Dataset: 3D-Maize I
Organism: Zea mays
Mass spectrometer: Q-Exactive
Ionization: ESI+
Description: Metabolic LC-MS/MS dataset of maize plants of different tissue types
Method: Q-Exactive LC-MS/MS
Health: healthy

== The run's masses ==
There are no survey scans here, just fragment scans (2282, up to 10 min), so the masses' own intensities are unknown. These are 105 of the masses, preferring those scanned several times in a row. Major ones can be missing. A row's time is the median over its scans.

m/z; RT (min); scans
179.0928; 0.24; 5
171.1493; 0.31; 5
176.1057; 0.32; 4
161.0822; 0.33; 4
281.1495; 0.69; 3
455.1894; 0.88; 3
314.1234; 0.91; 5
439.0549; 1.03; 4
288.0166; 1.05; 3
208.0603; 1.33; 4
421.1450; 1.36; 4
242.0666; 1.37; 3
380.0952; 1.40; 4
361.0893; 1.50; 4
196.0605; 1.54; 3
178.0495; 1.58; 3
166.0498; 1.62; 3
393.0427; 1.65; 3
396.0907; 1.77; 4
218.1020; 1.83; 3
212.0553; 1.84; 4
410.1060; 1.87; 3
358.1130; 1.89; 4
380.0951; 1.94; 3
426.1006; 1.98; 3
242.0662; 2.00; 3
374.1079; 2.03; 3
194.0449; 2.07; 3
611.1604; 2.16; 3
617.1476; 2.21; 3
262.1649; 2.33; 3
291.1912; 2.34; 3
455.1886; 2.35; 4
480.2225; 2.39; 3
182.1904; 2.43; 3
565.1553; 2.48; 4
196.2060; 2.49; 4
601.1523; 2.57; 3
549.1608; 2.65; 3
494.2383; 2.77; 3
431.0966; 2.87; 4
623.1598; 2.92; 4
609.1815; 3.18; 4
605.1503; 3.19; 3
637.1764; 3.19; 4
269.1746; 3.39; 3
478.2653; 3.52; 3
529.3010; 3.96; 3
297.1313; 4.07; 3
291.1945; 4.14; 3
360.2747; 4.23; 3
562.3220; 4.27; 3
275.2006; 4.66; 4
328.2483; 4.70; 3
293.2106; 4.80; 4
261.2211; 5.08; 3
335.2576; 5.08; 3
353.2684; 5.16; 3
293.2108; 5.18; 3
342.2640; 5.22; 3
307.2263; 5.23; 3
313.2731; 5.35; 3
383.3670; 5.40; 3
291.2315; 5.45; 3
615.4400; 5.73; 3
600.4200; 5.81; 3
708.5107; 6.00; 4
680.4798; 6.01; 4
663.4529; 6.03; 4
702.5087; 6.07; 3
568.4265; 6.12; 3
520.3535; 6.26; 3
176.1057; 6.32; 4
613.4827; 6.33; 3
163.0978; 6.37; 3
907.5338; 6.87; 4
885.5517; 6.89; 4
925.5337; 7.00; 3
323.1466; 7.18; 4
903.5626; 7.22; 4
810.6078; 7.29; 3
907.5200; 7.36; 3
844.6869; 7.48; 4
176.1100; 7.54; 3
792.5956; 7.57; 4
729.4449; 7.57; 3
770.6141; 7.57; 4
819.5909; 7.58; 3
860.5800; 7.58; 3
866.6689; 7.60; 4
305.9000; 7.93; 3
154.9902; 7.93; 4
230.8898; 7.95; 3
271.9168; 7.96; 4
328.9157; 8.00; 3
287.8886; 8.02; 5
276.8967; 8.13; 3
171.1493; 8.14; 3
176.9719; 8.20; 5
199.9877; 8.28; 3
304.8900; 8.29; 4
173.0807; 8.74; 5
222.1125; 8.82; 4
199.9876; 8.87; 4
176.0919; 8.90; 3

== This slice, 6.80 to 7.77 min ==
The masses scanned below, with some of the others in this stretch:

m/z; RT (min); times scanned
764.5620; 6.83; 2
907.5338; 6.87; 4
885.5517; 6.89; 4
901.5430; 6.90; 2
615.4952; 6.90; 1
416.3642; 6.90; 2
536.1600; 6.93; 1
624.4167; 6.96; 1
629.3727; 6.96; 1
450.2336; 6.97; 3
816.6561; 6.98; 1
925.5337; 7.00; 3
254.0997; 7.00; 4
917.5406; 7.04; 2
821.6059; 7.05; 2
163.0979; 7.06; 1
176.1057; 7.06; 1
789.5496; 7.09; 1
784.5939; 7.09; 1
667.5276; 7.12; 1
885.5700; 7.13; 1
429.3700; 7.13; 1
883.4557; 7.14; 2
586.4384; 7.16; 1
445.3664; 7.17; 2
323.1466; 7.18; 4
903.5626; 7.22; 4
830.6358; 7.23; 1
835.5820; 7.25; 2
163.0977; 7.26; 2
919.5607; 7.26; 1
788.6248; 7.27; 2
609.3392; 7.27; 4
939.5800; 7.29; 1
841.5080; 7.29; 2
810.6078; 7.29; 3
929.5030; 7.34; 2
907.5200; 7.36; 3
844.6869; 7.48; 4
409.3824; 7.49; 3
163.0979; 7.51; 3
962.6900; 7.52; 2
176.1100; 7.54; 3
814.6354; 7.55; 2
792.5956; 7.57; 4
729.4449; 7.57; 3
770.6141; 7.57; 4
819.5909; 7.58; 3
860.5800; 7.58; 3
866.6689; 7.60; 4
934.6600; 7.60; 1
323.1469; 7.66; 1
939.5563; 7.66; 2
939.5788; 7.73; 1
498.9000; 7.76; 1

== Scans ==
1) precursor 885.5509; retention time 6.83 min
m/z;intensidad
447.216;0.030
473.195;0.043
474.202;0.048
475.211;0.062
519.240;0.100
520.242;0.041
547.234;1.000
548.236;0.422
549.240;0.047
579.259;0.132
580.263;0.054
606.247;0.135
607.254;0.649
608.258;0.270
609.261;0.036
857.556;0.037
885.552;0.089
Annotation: C55H73N4O6+; most likely C55H72N4O6 as [M+H]+. No structure assigned. Confidence 0.89.
Fragment ions:
- 885.552 = C55H73N4O6+ precursor
- 607.254 = C35H35N4O6+
- 606.247 = C35H34N4O6+•
- 579.259 = C34H35N4O5+
- 547.234 = C33H31N4O4+
- 519.240 = C32H31N4O3+
- 474.202 = C27H28N3O5+

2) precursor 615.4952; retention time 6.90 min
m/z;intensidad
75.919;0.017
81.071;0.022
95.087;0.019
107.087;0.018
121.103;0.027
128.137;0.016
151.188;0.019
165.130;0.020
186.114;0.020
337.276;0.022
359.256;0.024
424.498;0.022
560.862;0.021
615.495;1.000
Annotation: Best ion formula, uncertain: C37H68NaO5+.

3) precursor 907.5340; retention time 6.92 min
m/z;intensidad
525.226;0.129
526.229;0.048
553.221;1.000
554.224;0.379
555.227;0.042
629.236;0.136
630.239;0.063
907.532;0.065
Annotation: Appears at about the same time as scan 1, and together they fit one molecule, C55H72N4O6, as [M+H]+ there and [M+Na]+ here. That would make the ion C55H72N4NaO6+.
Fragment ions:
- 907.532 = C55H72N4NaO6+ precursor
- 629.236 = C35H34N4NaO6+
- 553.221 = C33H30N4NaO3+
Ranked candidates for C55H72N4O6 [M+Na]+:
- Pheophytin-b, C=Cc1c(C)c2cc3nc(c4c5[nH]c(cc6nc(cc1[nH]2)C(C=O)=C6CC)c(C)c5C(=O)C4C(=O)OC)C(CCC(=O)OCC=C(C)CCCC(C)CCCC(C)CCCC(C)C)C3C 13%
- something else 87%

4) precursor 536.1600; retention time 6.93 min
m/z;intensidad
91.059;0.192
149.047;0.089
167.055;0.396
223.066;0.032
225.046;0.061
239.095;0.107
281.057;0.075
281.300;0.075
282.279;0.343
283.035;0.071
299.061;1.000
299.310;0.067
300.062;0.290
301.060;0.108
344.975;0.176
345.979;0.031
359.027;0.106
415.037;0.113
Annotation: Likely siloxane background ion. Confidence 0.95.

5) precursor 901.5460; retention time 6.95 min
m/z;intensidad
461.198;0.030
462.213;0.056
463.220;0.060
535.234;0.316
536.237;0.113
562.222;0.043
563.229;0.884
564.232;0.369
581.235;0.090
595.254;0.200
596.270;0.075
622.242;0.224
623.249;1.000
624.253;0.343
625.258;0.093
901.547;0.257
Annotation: Best ion formula, uncertain: C55H73N4O7+. Confidence 0.51.
Fragment ions:
- 901.547 = C55H73N4O7+ precursor
- 623.249 = C35H35N4O7+
- 622.242 = C35H34N4O7+•
- 595.254 = C34H35N4O6+
- 563.229 = C33H31N4O5+
- 562.222 = C35H32NO6+
- 535.234 = C32H31N4O4+
- 463.220 = C22H31N4O7+
Ranked candidates for C55H72N4O7 [M+H]+:
- C=CC1=C(C)C2=NC1=CC1=NC(=C(CC)C1=CO)C=c1[nH]c3c(c1C)C(=O)C(O)(C(=O)OC)C=3C1=NC(=C2)C(C)C1CCC(=O)OCC=C(C)CCCC(C)CCCC(C)CCCC(C)C 27%
- something else 73%

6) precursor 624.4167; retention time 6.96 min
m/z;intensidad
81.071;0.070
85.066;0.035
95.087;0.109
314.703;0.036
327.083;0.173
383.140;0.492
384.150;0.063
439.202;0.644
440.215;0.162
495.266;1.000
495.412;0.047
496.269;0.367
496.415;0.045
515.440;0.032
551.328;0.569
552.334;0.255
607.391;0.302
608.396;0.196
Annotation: Best ion formula, uncertain: C38H59NO4P+. Confidence 0.64.
Fragment ions:
- 607.391 = C38H56O4P+ loss of NH3
- 551.328 = C34H48O4P+ loss of C4H11N
- 495.266 = C30H40O4P+ loss of C8H19N
- 439.202 = C26H32O4P+ loss of C12H27N
- 383.140 = C22H24O4P+
- 95.087 = C7H11+
Ranked candidates for C38H55O4P [M+NH4]+:
- CC(C)(C)c1ccc(OP(=O)(Oc2ccc(C(C)(C)C)cc2C(C)(C)C)Oc2ccc(C(C)(C)C)cc2C(C)(C)C)cc1 (in silico) 17%
- something else 83%

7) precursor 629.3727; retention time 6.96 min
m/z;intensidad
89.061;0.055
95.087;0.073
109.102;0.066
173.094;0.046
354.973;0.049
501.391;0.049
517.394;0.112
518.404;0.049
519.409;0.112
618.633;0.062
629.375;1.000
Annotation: Best ion formula, uncertain: C38H55NaO4P+. Another ion of the same compound would help confirm this.

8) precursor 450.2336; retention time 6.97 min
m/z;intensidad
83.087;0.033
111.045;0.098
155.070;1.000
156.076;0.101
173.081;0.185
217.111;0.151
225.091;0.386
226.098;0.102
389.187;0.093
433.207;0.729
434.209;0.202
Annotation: Likely 1,4,7,14,17,20-hexaoxacyclohexacosane-8,13,21,26-tetrone, O=C1CCCCC(=O)OCCOCCOC(=O)CCCCC(=O)OCCOCCO1 (C20H32O10, [M+NH4]+). Confidence 0.72. Likely class: Carboxylic acids and derivatives.
Fragment ions:
- 433.207 = C20H33O10+ loss of NH3
- 225.091 = C15H13O2+
- 217.111 = C13H15NO2+•
- 173.081 = C8H13O4+
- 155.070 = C8H11O3+
Ranked candidates for C20H32O10 [M+NH4]+:
- 1,4,7,14,17,20-hexaoxacyclohexacosane-8,13,21,26-tetrone, O=C1CCCCC(=O)OCCOCCOC(=O)CCCCC(=O)OCCOCCO1 72%
- something else 28%

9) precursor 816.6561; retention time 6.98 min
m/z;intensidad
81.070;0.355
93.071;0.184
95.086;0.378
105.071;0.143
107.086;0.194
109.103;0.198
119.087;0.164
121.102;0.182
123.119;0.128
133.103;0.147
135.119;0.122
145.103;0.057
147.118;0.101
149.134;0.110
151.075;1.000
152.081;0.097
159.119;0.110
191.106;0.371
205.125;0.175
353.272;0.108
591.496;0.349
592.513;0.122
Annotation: Low-mass fragments fit 107.086 C8H11+, 95.086 C7H11+, 81.070 C6H9+.

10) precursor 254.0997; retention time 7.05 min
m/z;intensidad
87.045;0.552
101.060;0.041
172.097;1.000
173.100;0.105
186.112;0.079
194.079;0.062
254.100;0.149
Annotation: Tentatively 2-[acetyl(2-acetyloxyethyl)amino]ethyl acetate, CC(=O)OCCN(CCOC(C)=O)C(C)=O (C10H17NO5, [M+Na]+). Confidence 0.65.
Fragment ions:
- 254.100 = C10H17NNaO5+ precursor
- 194.079 = C8H13NNaO3+ loss of C2H4O2
- 186.112 = C9H16NO3+ loss of CHNaO2
- 172.097 = C8H14NO3+ loss of C2H3NaO2
- 101.060 = C5H9O2+ loss of C5H8NNaO3
- 87.045 = C4H7O2+ loss of C6H10NNaO3
Ranked candidates for C10H17NO5 [M+Na]+:
- 2-[acetyl(2-acetyloxyethyl)amino]ethyl acetate, CC(=O)OCCN(CCOC(C)=O)C(C)=O 65%
- something else 35%

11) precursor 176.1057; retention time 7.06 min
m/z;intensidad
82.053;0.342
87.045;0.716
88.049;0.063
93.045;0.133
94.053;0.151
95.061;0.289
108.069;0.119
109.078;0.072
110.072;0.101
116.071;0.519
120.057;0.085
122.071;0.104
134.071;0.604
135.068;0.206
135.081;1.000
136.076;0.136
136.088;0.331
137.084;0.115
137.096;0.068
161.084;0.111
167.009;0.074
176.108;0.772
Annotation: Best ion formula, uncertain: C11H14NO+.

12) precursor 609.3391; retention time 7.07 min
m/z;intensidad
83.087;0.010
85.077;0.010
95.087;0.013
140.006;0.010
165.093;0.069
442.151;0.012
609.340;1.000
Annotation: Best ion formula, uncertain: C34H50NaO8+. A better scan would help confirm this.

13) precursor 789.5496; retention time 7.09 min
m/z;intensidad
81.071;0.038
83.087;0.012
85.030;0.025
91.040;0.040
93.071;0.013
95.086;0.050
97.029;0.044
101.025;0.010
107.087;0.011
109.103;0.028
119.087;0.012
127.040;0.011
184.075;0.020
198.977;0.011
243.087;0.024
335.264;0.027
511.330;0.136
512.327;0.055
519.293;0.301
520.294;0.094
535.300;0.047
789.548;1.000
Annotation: Low-mass fragments fit 97.029 C5H5O2+, 95.086 C7H11+.

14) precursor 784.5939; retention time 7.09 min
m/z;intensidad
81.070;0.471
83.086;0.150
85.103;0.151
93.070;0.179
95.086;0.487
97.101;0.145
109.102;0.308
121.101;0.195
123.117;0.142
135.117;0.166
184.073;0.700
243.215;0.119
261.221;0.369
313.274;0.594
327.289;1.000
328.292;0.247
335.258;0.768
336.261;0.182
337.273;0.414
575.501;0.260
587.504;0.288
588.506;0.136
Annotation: Fragments are those of a monogalactosyldiacylglycerol. Mass fits MGDG 17:0_18:3, C44H78O10, as [M+NH4]+.
Fragment ions:
- 587.504 = C38H67O4+ loss of C6H15NO6
- 337.273 = C21H37O3+
- 335.258 = C21H35O3+
- 327.289 = C20H39O3+
- 313.274 = C19H37O3+
- 261.221 = C18H29O+
- 135.117 = C10H15+
- 123.117 = C9H15+
- 109.102 = C8H13+
- 97.101 = C7H13+
- 95.086 = C7H11+
- 93.070 = C7H9+
- 83.086 = C6H11+
- 81.070 = C6H9+

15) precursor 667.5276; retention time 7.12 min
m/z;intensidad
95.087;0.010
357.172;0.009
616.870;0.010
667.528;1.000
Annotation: Best ion formula, uncertain: C47H71S+. A better scan would help confirm this.

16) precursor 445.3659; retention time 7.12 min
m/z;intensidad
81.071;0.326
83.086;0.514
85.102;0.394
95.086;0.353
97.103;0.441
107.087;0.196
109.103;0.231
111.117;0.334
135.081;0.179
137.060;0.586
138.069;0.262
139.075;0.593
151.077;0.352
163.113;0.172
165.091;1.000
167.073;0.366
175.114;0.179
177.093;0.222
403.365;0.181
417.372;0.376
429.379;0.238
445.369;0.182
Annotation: Mass differences fit CO to 417.372. Low-mass fragments fit 135.081 C9H11O+, 111.117 C8H15+, 95.086 C7H11+, 85.102 C6H13+, 83.086 C6H11+, 81.071 C6H9+. Tentative formulas, best first: C29H49O3+ 0.29.

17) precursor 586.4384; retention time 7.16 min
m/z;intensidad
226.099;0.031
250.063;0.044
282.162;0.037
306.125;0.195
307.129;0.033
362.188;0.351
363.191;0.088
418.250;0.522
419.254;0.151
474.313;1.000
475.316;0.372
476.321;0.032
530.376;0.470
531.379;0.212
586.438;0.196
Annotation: C36H61NO3P+; most likely C36H60NO3P as [M+H]+. No structure assigned. Confidence 0.83. Likely class: Benzene and substituted derivatives.
Fragment ions:
- 586.438 = C36H61NO3P+ precursor
- 530.376 = C32H53NO3P+ loss of C4H8
- 474.313 = C28H45NO3P+ loss of C8H16
- 418.250 = C24H37NO3P+ loss of C12H24
- 362.188 = C20H29NO3P+
- 306.125 = C16H21NO3P+
- 250.063 = C12H13NO3P+
Ranked candidates for C36H60NO3P [M+H]+:
- CCCCN(CCCC)P(=O)(Oc1ccc(C(C)(C)C)cc1C(C)(C)C)Oc1ccc(C(C)(C)C)cc1C(C)(C)C (in silico) 11%
- CC(C)(C)c1cc(C(C)(C)C)c(OP(N)(=O)Oc2c(C(C)(C)C)cc(C(C)(C)C)cc2C(C)(C)C)c(C(C)(C)C)c1 (in silico) 3%
- something else 86%

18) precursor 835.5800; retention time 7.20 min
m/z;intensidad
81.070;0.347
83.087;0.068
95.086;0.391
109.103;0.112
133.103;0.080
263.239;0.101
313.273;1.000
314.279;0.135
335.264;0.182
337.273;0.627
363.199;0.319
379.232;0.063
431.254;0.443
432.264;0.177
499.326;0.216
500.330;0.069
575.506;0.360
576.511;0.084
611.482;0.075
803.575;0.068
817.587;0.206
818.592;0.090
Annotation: Low-mass fragments fit 95.086 C7H11+, 81.070 C6H9+.

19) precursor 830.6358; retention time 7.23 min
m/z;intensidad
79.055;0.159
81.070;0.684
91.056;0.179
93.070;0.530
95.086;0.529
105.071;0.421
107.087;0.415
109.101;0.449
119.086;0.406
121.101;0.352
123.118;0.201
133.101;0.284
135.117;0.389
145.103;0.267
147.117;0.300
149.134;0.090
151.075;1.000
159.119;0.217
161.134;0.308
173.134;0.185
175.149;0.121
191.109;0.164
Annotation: Low-mass fragments fit 147.117 C11H15+, 135.117 C10H15+, 133.101 C10H13+, 119.086 C9H11+, 109.101 C8H13+, 95.086 C7H11+, 93.070 C7H9+, 81.070 C6H9+.

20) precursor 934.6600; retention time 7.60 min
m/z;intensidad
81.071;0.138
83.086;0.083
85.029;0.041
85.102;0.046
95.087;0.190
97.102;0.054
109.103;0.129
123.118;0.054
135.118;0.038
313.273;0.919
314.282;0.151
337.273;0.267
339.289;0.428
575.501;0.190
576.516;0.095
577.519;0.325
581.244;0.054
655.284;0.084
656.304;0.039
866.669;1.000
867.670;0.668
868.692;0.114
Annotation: Low-mass fragments fit 123.118 C9H15+, 83.086 C6H11+.

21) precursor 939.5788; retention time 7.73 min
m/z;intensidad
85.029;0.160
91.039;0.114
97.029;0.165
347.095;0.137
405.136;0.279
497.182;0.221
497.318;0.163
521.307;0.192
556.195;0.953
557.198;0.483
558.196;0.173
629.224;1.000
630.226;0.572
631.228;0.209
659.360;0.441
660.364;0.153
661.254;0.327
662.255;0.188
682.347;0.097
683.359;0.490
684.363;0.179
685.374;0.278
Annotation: Low-mass fragments fit 97.029 C5H5O2+, 91.039 C3H7O3+, 85.029 C4H5O2+.

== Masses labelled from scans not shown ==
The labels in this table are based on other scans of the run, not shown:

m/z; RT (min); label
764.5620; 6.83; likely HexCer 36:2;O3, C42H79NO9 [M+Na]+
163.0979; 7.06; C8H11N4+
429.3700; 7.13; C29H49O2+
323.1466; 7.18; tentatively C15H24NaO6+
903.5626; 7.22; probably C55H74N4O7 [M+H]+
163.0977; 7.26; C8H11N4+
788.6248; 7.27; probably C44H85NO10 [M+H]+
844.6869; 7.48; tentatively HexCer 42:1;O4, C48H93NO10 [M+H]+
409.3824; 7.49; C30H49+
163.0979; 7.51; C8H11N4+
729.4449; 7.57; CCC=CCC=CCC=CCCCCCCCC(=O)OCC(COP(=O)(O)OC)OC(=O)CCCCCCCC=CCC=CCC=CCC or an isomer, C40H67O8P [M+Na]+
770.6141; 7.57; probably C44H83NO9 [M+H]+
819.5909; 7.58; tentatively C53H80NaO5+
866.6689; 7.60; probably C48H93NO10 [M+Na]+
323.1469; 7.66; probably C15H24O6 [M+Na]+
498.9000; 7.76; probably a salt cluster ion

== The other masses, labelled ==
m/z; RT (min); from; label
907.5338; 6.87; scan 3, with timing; probably [M+Na]+ of the molecule that gives 885.5517 (C55H72N4O6)
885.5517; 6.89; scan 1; probably C55H72N4O6 [M+H]+
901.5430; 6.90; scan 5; tentatively C55H73N4O7+
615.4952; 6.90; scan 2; tentatively C37H68NaO5+
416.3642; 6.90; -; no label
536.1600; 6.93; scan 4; probably a siloxane background ion
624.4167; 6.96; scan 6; tentatively C38H59NO4P+
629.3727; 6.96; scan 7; tentatively C38H55NaO4P+
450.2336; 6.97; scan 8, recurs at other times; likely 1,4,7,14,17,20-hexaoxacyclohexacosane-8,13,21,26-tetrone, C20H32O10 [M+NH4]+, usually a lab contaminant (perhaps background, or a peak's tail)
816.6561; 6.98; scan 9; no label
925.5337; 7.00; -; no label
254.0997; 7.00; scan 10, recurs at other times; tentatively 2-[acetyl(2-acetyloxyethyl)amino]ethyl acetate, C10H17NO5 [M+Na]+, usually a lab contaminant (perhaps background, or a peak's tail)
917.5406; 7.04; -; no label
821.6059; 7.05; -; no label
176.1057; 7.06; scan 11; tentatively C11H14NO+
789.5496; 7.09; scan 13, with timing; probably [M+Na]+ of the molecule that gives 784.5939 (MGDG 17:0_18:3)
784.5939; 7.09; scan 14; MGDG 17:0_18:3, C44H78O10 [M+NH4]+
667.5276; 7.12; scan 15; tentatively C47H71S+
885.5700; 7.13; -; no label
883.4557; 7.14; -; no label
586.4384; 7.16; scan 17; probably C36H60NO3P [M+H]+
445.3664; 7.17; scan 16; no label
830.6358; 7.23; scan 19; no label
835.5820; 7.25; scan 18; no label
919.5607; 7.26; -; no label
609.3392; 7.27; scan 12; tentatively C34H50NaO8+
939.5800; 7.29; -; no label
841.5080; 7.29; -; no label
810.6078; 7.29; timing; probably [M+Na]+ of the molecule that gives 788.6248 (C44H85NO10)
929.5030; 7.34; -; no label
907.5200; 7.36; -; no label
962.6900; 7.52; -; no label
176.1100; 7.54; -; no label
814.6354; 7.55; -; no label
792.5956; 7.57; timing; probably [M+Na]+ of the molecule that gives 770.6141 (C44H83NO9)
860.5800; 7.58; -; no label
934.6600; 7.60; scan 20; no label
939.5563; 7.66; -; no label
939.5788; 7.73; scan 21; no label

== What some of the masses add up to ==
- At 6.89 min, 2 masses probably come from one molecule, C55H72N4O6: 885.5517 [M+H]+ and 907.5338 [M+Na]+.
- At 7.09 min, 2 masses probably come from one molecule, MGDG 17:0_18:3 (C44H78O10): 784.5939 [M+NH4]+ and 789.5496 [M+Na]+.
- At 7.27 min, 2 masses probably come from one molecule, C44H85NO10: 788.6248 [M+H]+ and 810.6078 [M+Na]+.
- At 7.57 min, 2 masses probably come from one molecule, C44H83NO9: 770.6141 [M+H]+ and 792.5956 [M+Na]+.